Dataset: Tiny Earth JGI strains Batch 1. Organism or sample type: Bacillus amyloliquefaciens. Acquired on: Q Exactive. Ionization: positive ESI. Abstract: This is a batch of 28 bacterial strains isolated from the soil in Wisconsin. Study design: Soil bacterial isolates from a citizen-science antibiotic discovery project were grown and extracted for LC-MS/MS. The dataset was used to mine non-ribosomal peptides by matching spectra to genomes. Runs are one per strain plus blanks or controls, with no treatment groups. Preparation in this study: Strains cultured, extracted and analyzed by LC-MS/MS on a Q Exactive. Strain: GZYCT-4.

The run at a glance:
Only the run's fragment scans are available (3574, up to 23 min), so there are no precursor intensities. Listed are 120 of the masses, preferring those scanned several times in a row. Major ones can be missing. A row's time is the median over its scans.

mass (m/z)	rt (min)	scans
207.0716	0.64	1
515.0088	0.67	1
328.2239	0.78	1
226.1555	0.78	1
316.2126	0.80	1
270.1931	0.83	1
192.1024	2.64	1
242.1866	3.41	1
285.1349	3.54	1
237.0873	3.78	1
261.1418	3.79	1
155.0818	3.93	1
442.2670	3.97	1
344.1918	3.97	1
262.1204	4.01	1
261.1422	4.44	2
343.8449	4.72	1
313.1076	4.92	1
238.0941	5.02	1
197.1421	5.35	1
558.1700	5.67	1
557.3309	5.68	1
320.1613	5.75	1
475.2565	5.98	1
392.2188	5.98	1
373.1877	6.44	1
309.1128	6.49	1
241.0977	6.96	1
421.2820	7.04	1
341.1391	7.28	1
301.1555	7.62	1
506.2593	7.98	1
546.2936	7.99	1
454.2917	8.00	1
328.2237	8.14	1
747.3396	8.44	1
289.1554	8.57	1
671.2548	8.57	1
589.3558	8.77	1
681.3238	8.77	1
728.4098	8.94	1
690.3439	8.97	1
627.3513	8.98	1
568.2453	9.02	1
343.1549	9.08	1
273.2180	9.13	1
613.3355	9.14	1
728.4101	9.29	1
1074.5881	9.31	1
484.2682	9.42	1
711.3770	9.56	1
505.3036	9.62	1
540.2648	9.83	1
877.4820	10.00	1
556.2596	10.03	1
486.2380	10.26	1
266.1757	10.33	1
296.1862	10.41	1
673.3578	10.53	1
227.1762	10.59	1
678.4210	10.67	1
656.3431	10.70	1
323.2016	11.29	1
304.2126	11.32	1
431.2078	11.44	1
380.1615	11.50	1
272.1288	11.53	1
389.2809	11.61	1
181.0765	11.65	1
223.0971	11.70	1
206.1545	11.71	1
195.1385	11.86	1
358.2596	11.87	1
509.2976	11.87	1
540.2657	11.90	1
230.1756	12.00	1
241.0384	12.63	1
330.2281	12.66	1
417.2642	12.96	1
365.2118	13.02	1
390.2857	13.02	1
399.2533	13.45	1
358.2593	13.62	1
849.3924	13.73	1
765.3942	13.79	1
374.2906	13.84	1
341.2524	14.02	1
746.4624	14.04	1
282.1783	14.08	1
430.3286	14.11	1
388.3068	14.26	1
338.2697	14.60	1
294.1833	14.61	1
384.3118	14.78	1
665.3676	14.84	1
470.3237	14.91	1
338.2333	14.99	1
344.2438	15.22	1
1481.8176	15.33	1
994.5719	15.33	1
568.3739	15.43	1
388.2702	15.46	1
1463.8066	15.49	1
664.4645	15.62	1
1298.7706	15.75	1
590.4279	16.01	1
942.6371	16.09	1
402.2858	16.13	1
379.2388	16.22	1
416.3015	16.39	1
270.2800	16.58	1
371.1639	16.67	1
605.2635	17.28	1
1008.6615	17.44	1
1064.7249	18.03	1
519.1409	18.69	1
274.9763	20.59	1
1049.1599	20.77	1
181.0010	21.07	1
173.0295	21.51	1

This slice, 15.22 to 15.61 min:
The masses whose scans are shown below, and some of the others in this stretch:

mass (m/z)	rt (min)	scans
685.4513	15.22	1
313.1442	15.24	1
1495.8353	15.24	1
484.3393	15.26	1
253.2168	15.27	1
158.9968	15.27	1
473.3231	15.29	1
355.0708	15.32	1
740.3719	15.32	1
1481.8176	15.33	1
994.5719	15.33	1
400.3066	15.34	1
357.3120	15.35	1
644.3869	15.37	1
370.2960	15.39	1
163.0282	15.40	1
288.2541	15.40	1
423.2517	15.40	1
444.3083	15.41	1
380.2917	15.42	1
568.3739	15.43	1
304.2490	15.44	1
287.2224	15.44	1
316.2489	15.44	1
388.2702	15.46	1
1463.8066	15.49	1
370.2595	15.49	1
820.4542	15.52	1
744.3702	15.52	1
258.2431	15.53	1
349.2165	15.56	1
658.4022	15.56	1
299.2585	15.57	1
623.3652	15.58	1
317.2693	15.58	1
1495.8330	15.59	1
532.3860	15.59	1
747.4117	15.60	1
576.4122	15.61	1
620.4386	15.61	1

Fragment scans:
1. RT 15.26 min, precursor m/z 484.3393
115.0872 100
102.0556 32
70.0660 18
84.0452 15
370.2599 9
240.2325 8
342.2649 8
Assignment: C25H46N3O6+; most likely C25H45N3O6 as [M+H]+. No structure assigned. Estimated probability 0.72.
Peak formulas, by exact mass:
70.0660: C4H8N+
84.0452: C4H6NO+
102.0556: C4H8NO2+
115.0872: C5H11N2O+
240.2325: C15H30NO+
342.2649: C19H36NO4+
370.2599: C20H36NO5+

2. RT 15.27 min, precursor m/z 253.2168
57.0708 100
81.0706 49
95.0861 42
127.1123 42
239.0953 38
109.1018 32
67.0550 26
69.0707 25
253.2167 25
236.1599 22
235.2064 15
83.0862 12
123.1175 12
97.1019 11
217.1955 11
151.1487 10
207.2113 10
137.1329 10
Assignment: The ion is C16H29O2+. Estimated probability 1.00.
Peak formulas, by exact mass:
57.0708: C4H9+
67.0550: C5H7+
69.0707: C5H9+
81.0706: C6H9+
83.0862: C6H11+
95.0861: C7H11+
97.1019: C7H13+
109.1018: C8H13+
123.1175: C9H15+
127.1123: C8H15O+
137.1329: C10H17+
151.1487: C11H19+
207.2113: C15H27+
217.1955: C16H25+
235.2064: C16H27O+
253.2167: C16H29O2+ precursor

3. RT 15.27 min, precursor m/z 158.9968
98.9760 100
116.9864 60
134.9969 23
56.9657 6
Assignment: Reads as inorganic or metal-containing ion. Estimated probability 0.80.

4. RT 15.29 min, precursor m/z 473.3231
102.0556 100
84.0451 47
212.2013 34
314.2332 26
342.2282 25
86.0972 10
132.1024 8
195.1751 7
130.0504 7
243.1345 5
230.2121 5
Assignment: C24H45N2O7+; most likely C24H44N2O7 as [M+H]+. No structure assigned. Estimated probability 1.00.
Peak formulas, by exact mass:
84.0451: C4H6NO+
86.0972: C5H12N+
102.0556: C4H8NO2+
130.0504: C5H8NO3+
132.1024: C6H14NO2+
195.1751: C13H23O+
212.2013: C13H26NO+
230.2121: C13H28NO2+
243.1345: C11H19N2O4+
314.2332: C17H32NO4+
342.2282: C18H32NO5+
Ranked candidates for C24H44N2O7 [M+H]+:
CCCCCCCCCCC(O)CC(=O)NC(CCC(=O)O)C(=O)NC(CC(C)C)C(=O)O (in silico) 6%
CCCCCCCCCCC(O)CC(=O)NC(CCC(=O)O)C(=O)NC(C(=O)O)C(C)CC (in silico) 4%
none of these 90%

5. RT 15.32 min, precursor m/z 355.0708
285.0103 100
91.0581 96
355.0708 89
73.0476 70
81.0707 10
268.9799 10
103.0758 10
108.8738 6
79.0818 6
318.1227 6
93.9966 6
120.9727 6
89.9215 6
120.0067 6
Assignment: Reads as siloxane background ion. Estimated probability 0.95.

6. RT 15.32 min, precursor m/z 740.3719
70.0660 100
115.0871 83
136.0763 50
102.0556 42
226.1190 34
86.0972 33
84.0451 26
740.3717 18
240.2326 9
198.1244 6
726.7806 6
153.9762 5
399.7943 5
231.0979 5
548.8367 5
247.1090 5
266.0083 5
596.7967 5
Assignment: By mass alone: 136.0763 C8H10NO+, 115.0871 C5H11N2O+, 102.0556 C4H8NO2+, 86.0972 C5H12N+, 84.0451 C4H6NO+.

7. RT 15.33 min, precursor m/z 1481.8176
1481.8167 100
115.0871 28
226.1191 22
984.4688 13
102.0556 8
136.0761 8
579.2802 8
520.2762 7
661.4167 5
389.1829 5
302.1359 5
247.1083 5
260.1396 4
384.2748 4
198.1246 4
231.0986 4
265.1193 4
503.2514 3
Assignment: Tentative composition C72H113N12O21+. Another ion of the same compound would help confirm this. Estimated probability 0.80.
Peak formulas, by exact mass:
102.0556: C4H8NO2+
115.0871: C5H11N2O+
136.0761: C8H10NO+
198.1246: C9H16N3O2+
226.1191: C10H16N3O3+
231.0986: C9H15N2O5+
247.1083: C13H15N2O3+
260.1396: C14H18N3O2+
265.1193: C13H17N2O4+
302.1359: C12H20N3O6+
1481.8167: C72H113N12O21+ precursor

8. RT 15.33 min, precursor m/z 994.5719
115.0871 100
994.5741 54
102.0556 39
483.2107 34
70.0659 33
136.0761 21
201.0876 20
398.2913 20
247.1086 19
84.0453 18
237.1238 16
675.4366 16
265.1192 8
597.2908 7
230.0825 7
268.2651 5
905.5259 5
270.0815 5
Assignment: By mass alone: 136.0761 C8H10NO+, 115.0871 C5H11N2O+, 102.0556 C4H8NO2+, 70.0659 C4H8N+.

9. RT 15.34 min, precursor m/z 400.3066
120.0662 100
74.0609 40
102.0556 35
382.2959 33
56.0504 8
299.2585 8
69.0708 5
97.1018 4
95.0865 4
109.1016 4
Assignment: C22H42NO5+; most likely C22H41NO5 as [M+H]+. No structure assigned. Estimated probability 0.95.
Peak formulas, by exact mass:
56.0504: C3H6N+
69.0708: C5H9+
74.0609: C3H8NO+
95.0865: C7H11+
97.1018: C7H13+
102.0556: C4H8NO2+
109.1016: C8H13+
120.0662: C4H10NO3+
299.2585: C18H35O3+
382.2959: C22H40NO4+
Ranked candidates for C22H41NO5 [M+H]+:
CCCCCCCCC(=O)CCCCCCCCC(=O)NC(C(=O)O)C(C)O (in silico) 13%
none of these 87%

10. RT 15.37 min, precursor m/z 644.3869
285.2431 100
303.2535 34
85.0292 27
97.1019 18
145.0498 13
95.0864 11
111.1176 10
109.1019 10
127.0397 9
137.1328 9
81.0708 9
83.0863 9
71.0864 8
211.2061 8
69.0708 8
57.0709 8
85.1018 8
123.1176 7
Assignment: Tentative composition C29H58NO14+.
Peak formulas, by exact mass:
57.0709: C4H9+
69.0708: C5H9+
71.0864: C5H11+
81.0708: C6H9+
83.0863: C6H11+
85.0292: C4H5O2+
85.1018: C6H13+
95.0864: C7H11+
97.1019: C7H13+
109.1019: C8H13+
111.1176: C8H15+
123.1176: C9H15+
127.0397: C6H7O3+
137.1328: C10H17+
145.0498: C6H9O4+
211.2061: C14H27O+
285.2431: C17H33O3+
303.2535: C17H35O4+

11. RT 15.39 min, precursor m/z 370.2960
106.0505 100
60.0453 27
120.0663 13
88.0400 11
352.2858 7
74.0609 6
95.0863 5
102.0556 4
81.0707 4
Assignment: The ion is C21H40NO4+. Estimated probability 1.00. Class: Carboxylic acids and derivatives.
Peak formulas, by exact mass:
60.0453: C2H6NO+
74.0609: C3H8NO+
81.0707: C6H9+
88.0400: C3H6NO2+
95.0863: C7H11+
102.0556: C4H8NO2+
106.0505: C3H8NO3+
120.0663: C4H10NO3+
352.2858: C21H38NO3+

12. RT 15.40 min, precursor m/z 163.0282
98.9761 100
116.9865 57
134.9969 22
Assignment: Reads as inorganic or metal-containing ion. Estimated probability 0.80.

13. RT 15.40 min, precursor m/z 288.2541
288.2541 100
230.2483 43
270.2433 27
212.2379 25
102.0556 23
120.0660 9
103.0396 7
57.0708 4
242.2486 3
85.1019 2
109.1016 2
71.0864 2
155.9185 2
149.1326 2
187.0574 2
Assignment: C16H34NO3+; most likely C16H33NO3 as [M+H]+. No structure assigned. Estimated probability 0.97.
Peak formulas, by exact mass:
57.0708: C4H9+
71.0864: C5H11+
85.1019: C6H13+
102.0556: C4H8NO2+
103.0396: C4H7O3+
109.1016: C8H13+
120.0660: C4H10NO3+
149.1326: C11H17+
212.2379: C14H30N+
230.2483: C14H32NO+
242.2486: C15H32NO+
270.2433: C16H32NO2+
288.2541: C16H34NO3+ precursor

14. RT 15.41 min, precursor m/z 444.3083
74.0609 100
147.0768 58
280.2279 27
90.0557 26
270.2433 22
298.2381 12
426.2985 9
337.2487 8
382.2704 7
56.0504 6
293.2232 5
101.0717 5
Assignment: C22H42N3O6+; most likely C22H41N3O6 as [M+H]+. No structure assigned. Estimated probability 0.97. Class: Carboxylic acids and derivatives.
Peak formulas, by exact mass:
56.0504: C3H6N+
74.0609: C3H8NO+
90.0557: C3H8NO2+
101.0717: C4H9N2O+
147.0768: C5H11N2O3+
270.2433: C16H32NO2+
280.2279: C17H30NO2+
293.2232: C17H29N2O2+
298.2381: C17H32NO3+
382.2704: C20H36N3O4+
426.2985: C22H40N3O5+

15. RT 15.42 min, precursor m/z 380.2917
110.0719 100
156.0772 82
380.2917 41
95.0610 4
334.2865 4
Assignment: C21H38N3O3+; most likely C21H37N3O3 as [M+H]+. No structure assigned. Estimated probability 0.99.
Peak formulas, by exact mass:
95.0610: C5H7N2+
110.0719: C5H8N3+
156.0772: C6H10N3O2+
334.2865: C20H36N3O+
380.2917: C21H38N3O3+ precursor
Ranked candidates for C21H37N3O3 [M+H]+:
3-(1H-imidazol-5-yl)-2-(pentadecanoylamino)propanoic acid, CCCCCCCCCCCCCCC(=O)NC(Cc1cnc[nH]1)C(=O)O (in silico) 9%
His-C15:0, CCCCCCCCCCCCCCC(=O)NC(Cc1ncc[nH]1)C(=O)O 5%
none of these 86%

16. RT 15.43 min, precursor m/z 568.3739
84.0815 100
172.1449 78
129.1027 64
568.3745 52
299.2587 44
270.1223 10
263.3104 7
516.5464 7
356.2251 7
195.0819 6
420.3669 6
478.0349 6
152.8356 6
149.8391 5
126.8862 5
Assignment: By mass alone: 172.1449 C8H18N3O+, 129.1027 C6H13N2O+, 84.0815 C5H10N+.

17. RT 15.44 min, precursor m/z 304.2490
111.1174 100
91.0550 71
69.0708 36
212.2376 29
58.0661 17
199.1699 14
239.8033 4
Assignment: The ion is C16H34NO4+. Estimated probability 0.99. Class: Carboxylic acids and derivatives.
Peak formulas, by exact mass:
69.0708: C5H9+
91.0550: C7H7+
111.1174: C8H15+
199.1699: C12H23O2+
212.2376: C14H30N+

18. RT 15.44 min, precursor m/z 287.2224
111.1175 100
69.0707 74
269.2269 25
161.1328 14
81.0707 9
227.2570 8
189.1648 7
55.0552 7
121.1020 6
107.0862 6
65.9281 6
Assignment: Likely 2,2,4-Trimethyl-1,3-pentadienol diisobutyrate, CC(C)C(=O)OCC(C)(C)C(OC(=O)C(C)C)C(C)C (C16H30O4, [M+H]+). Estimated probability 0.88. Class: Carboxylic acids and derivatives.
Peak formulas, by exact mass:
55.0552: C4H7+
69.0707: C5H9+
81.0707: C6H9+
107.0862: C8H11+
111.1175: C8H15+
121.1020: C9H13+
189.1648: C14H21+
Ranked candidates for C16H30O4 [M+H]+:
2,2,4-Trimethyl-1,3-pentadienol diisobutyrate, CC(C)C(=O)OCC(C)(C)C(OC(=O)C(C)C)C(C)C 88%
none of these 12%

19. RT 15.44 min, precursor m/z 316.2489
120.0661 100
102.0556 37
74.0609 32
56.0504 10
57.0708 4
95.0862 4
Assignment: The ion is C17H34NO4+. Estimated probability 1.00. Class: Carboxylic acids and derivatives.
Peak formulas, by exact mass:
56.0504: C3H6N+
57.0708: C4H9+
74.0609: C3H8NO+
95.0862: C7H11+
102.0556: C4H8NO2+
120.0661: C4H10NO3+

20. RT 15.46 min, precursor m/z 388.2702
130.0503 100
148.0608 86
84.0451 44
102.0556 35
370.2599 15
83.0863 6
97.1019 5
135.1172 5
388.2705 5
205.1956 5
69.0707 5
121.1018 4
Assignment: C20H38NO6+; most likely C20H37NO6 as [M+H]+. No structure assigned. Estimated probability 0.99.
Peak formulas, by exact mass:
69.0707: C5H9+
83.0863: C6H11+
84.0451: C4H6NO+
97.1019: C7H13+
102.0556: C4H8NO2+
121.1018: C9H13+
130.0503: C5H8NO3+
135.1172: C10H15+
148.0608: C5H10NO4+
205.1956: C15H25+
370.2599: C20H36NO5+
388.2705: C20H38NO6+ precursor

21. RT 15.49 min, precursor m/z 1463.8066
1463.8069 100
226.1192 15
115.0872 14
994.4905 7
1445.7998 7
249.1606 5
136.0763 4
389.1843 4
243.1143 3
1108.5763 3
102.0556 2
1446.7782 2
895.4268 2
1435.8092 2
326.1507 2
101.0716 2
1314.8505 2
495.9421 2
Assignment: C72H111N12O20+; most likely C72H110N12O20 as [M+H]+. No structure assigned. Estimated probability 0.91. Class: Peptidomimetics.
Peak formulas, by exact mass:
101.0716: C4H9N2O+
102.0556: C4H8NO2+
115.0872: C5H11N2O+
136.0763: C8H10NO+
226.1192: C10H16N3O3+
243.1143: C14H15N2O2+
249.1606: C14H21N2O2+
326.1507: C18H20N3O3+
1445.7998: C72H109N12O19+
1446.7782: C72H108N11O20+
1463.8069: C72H111N12O20+ precursor
Ranked candidates for C72H110N12O20 [M+H]+:
Plipistatin, CCCCCCCCCCCCCC(O)CC(=O)NC(CCC(=O)O)C(=O)NC(CCCN)C(=O)NC1Cc2ccc(cc2)OC(=O)C(C(C)CC)NC(=O)C(Cc2ccc(O)cc2)NC(=O)C(CCC(N)=O)NC(=O)C2CCCN2C(=O)C(C)NC(=O)C(CCC(=O)O)NC(=O)C(C(C)O)NC1=O 8%
CCCCCCCCCCCC(C)CC(O)C(=O)NC(CCC(=O)O)C(=O)NC(CCCN)C(=O)NC1Cc2ccc(cc2)OC(=O)C(C(C)CC)NC(=O)C(Cc2ccc(O)cc2)NC(=O)C(CCC(N)=O)NC(=O)C2CCCN2C(=O)C(C)NC(=O)C(CCC(=O)O)NC(=O)C(C(C)O)NC1=O 5%
none of these 87%

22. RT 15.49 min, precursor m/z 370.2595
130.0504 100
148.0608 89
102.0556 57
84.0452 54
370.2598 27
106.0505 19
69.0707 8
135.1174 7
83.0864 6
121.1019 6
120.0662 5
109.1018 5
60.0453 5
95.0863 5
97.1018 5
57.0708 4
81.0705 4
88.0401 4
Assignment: Comes out with scan 20, and the two masses fit one molecule, C20H37NO6, as [M+H]+ there and [M+H-H2O]+ here. So this ion is probably C20H36NO5+.
Peak formulas, by exact mass:
57.0708: C4H9+
60.0453: C2H6NO+
69.0707: C5H9+
81.0705: C6H9+
83.0864: C6H11+
84.0452: C4H6NO+
88.0401: C3H6NO2+
95.0863: C7H11+
97.1018: C7H13+
102.0556: C4H8NO2+
106.0505: C3H8NO3+
109.1018: C8H13+
120.0662: C4H10NO3+
121.1019: C9H13+
130.0504: C5H8NO3+
135.1174: C10H15+
148.0608: C5H10NO4+
370.2598: C20H36NO5+ precursor

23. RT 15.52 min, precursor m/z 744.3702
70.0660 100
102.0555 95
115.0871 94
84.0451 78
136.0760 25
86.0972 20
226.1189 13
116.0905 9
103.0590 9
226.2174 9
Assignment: Tentative composition C34H50N9O10+. Estimated probability 0.80.
Peak formulas, by exact mass:
70.0660: C4H8N+
84.0451: C4H6NO+
86.0972: C5H12N+
102.0555: C4H8NO2+
115.0871: C5H11N2O+
136.0760: C8H10NO+
226.1189: C10H16N3O3+
226.2174: C14H28NO+

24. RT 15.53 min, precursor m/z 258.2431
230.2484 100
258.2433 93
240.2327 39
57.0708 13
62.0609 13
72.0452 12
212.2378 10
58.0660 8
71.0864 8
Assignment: C15H32NO2+; most likely C15H31NO2 as [M+H]+. No structure assigned. Estimated probability 0.93.
Peak formulas, by exact mass:
57.0708: C4H9+
58.0660: C3H8N+
62.0609: C2H8NO+
71.0864: C5H11+
72.0452: C3H6NO+
212.2378: C14H30N+
230.2484: C14H32NO+
240.2327: C15H30NO+
258.2433: C15H32NO2+ precursor
Ranked candidates for C15H31NO2 [M+H]+:
CCCCCCCCCCCCN(C=O)CCO (in silico) 20%
none of these 80%

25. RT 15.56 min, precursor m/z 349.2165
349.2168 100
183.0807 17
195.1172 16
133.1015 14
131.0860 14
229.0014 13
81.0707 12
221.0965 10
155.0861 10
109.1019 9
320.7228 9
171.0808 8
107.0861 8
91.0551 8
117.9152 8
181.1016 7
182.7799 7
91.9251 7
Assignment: The ion is C24H29O2+. A better scan would help confirm this. Estimated probability 0.97.
Peak formulas, by exact mass:
81.0707: C6H9+
91.0551: C7H7+
107.0861: C8H11+
109.1019: C8H13+
131.0860: C10H11+
133.1015: C10H13+
155.0861: C12H11+
171.0808: C12H11O+
181.1016: C14H13+
183.0807: C13H11O+
195.1172: C15H15+
221.0965: C16H13O+
349.2168: C24H29O2+ precursor

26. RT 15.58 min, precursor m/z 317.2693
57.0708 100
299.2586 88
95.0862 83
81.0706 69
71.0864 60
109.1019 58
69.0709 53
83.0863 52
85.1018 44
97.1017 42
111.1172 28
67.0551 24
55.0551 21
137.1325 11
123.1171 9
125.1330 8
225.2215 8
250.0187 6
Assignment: Lipid MG 15:0 (C18H36O4, [M+H]+); chains and positions are not fixed. Estimated probability 0.93.
Peak formulas, by exact mass:
55.0551: C4H7+
57.0708: C4H9+
67.0551: C5H7+
69.0709: C5H9+
71.0864: C5H11+
81.0706: C6H9+
83.0863: C6H11+
85.1018: C6H13+
95.0862: C7H11+
97.1017: C7H13+
109.1019: C8H13+
111.1172: C8H15+
123.1171: C9H15+
125.1330: C9H17+
137.1325: C10H17+
225.2215: C15H29O+
299.2586: C18H35O3+

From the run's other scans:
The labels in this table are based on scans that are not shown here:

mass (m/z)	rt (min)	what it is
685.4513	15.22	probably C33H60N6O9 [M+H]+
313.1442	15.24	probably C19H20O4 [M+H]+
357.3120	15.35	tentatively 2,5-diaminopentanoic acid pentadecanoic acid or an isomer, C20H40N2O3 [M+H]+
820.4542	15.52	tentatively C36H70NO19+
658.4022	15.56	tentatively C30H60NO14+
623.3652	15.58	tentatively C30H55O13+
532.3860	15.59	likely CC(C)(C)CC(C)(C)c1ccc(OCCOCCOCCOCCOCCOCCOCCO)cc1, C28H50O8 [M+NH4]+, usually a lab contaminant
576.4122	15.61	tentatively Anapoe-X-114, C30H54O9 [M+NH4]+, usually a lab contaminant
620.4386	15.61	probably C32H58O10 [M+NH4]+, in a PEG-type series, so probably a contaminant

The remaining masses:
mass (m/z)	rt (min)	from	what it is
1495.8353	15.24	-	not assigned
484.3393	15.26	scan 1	probably C25H45N3O6 [M+H]+
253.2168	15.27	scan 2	C16H29O2+
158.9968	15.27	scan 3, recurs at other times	probably an inorganic or metal-containing ion (perhaps background, or a peak's tail)
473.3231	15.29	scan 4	probably C24H44N2O7 [M+H]+
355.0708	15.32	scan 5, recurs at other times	probably a siloxane background ion (perhaps background, or a peak's tail)
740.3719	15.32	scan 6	not assigned
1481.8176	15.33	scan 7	tentatively C72H113N12O21+
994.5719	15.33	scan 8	not assigned
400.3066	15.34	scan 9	probably C22H41NO5 [M+H]+
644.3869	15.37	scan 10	tentatively C29H58NO14+
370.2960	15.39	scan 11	C21H40NO4+
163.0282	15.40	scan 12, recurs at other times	probably an inorganic or metal-containing ion (perhaps background, or a peak's tail)
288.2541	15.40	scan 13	probably C16H33NO3 [M+H]+
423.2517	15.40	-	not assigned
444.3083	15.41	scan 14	probably C22H41N3O6 [M+H]+
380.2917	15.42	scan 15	probably C21H37N3O3 [M+H]+
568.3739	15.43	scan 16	not assigned
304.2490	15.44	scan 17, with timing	probably [M+NH4]+ of the molecule that gives 287.2224 (C16H30O4), usually a lab contaminant
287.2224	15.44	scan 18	likely 2,2,4-Trimethyl-1,3-pentadienol diisobutyrate, C16H30O4 [M+H]+, usually a lab contaminant
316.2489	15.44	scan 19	C17H34NO4+
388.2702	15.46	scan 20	probably C20H37NO6 [M+H]+
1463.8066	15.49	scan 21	probably C72H110N12O20 [M+H]+
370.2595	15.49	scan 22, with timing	probably [M+H-H2O]+ of the molecule that gives 388.2702 (C20H37NO6)
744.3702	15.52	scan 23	tentatively C34H50N9O10+
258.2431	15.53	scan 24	probably C15H31NO2 [M+H]+
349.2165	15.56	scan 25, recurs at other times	probably C24H29O2+ (perhaps background, or a peak's tail)
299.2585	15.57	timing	probably [M+H-H2O]+ of the molecule that gives 317.2693 (MG 15:0)
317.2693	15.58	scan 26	MG 15:0, C18H36O4 [M+H]+
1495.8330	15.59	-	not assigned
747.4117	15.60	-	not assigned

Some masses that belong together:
- At 15.44 min, 2 masses probably come from one molecule, likely 2,2,4-Trimethyl-1,3-pentadienol diisobutyrate (C16H30O4), usually a lab contaminant: 287.2224 [M+H]+ and 304.2490 [M+NH4]+.
- At 15.46 min, 2 masses probably come from one molecule, C20H37NO6: 388.2702 [M+H]+ and 370.2595 [M+H-H2O]+.
- At 15.58 min, 2 masses probably come from one molecule, MG 15:0 (C18H36O4): 317.2693 [M+H]+ and 299.2585 [M+H-H2O]+.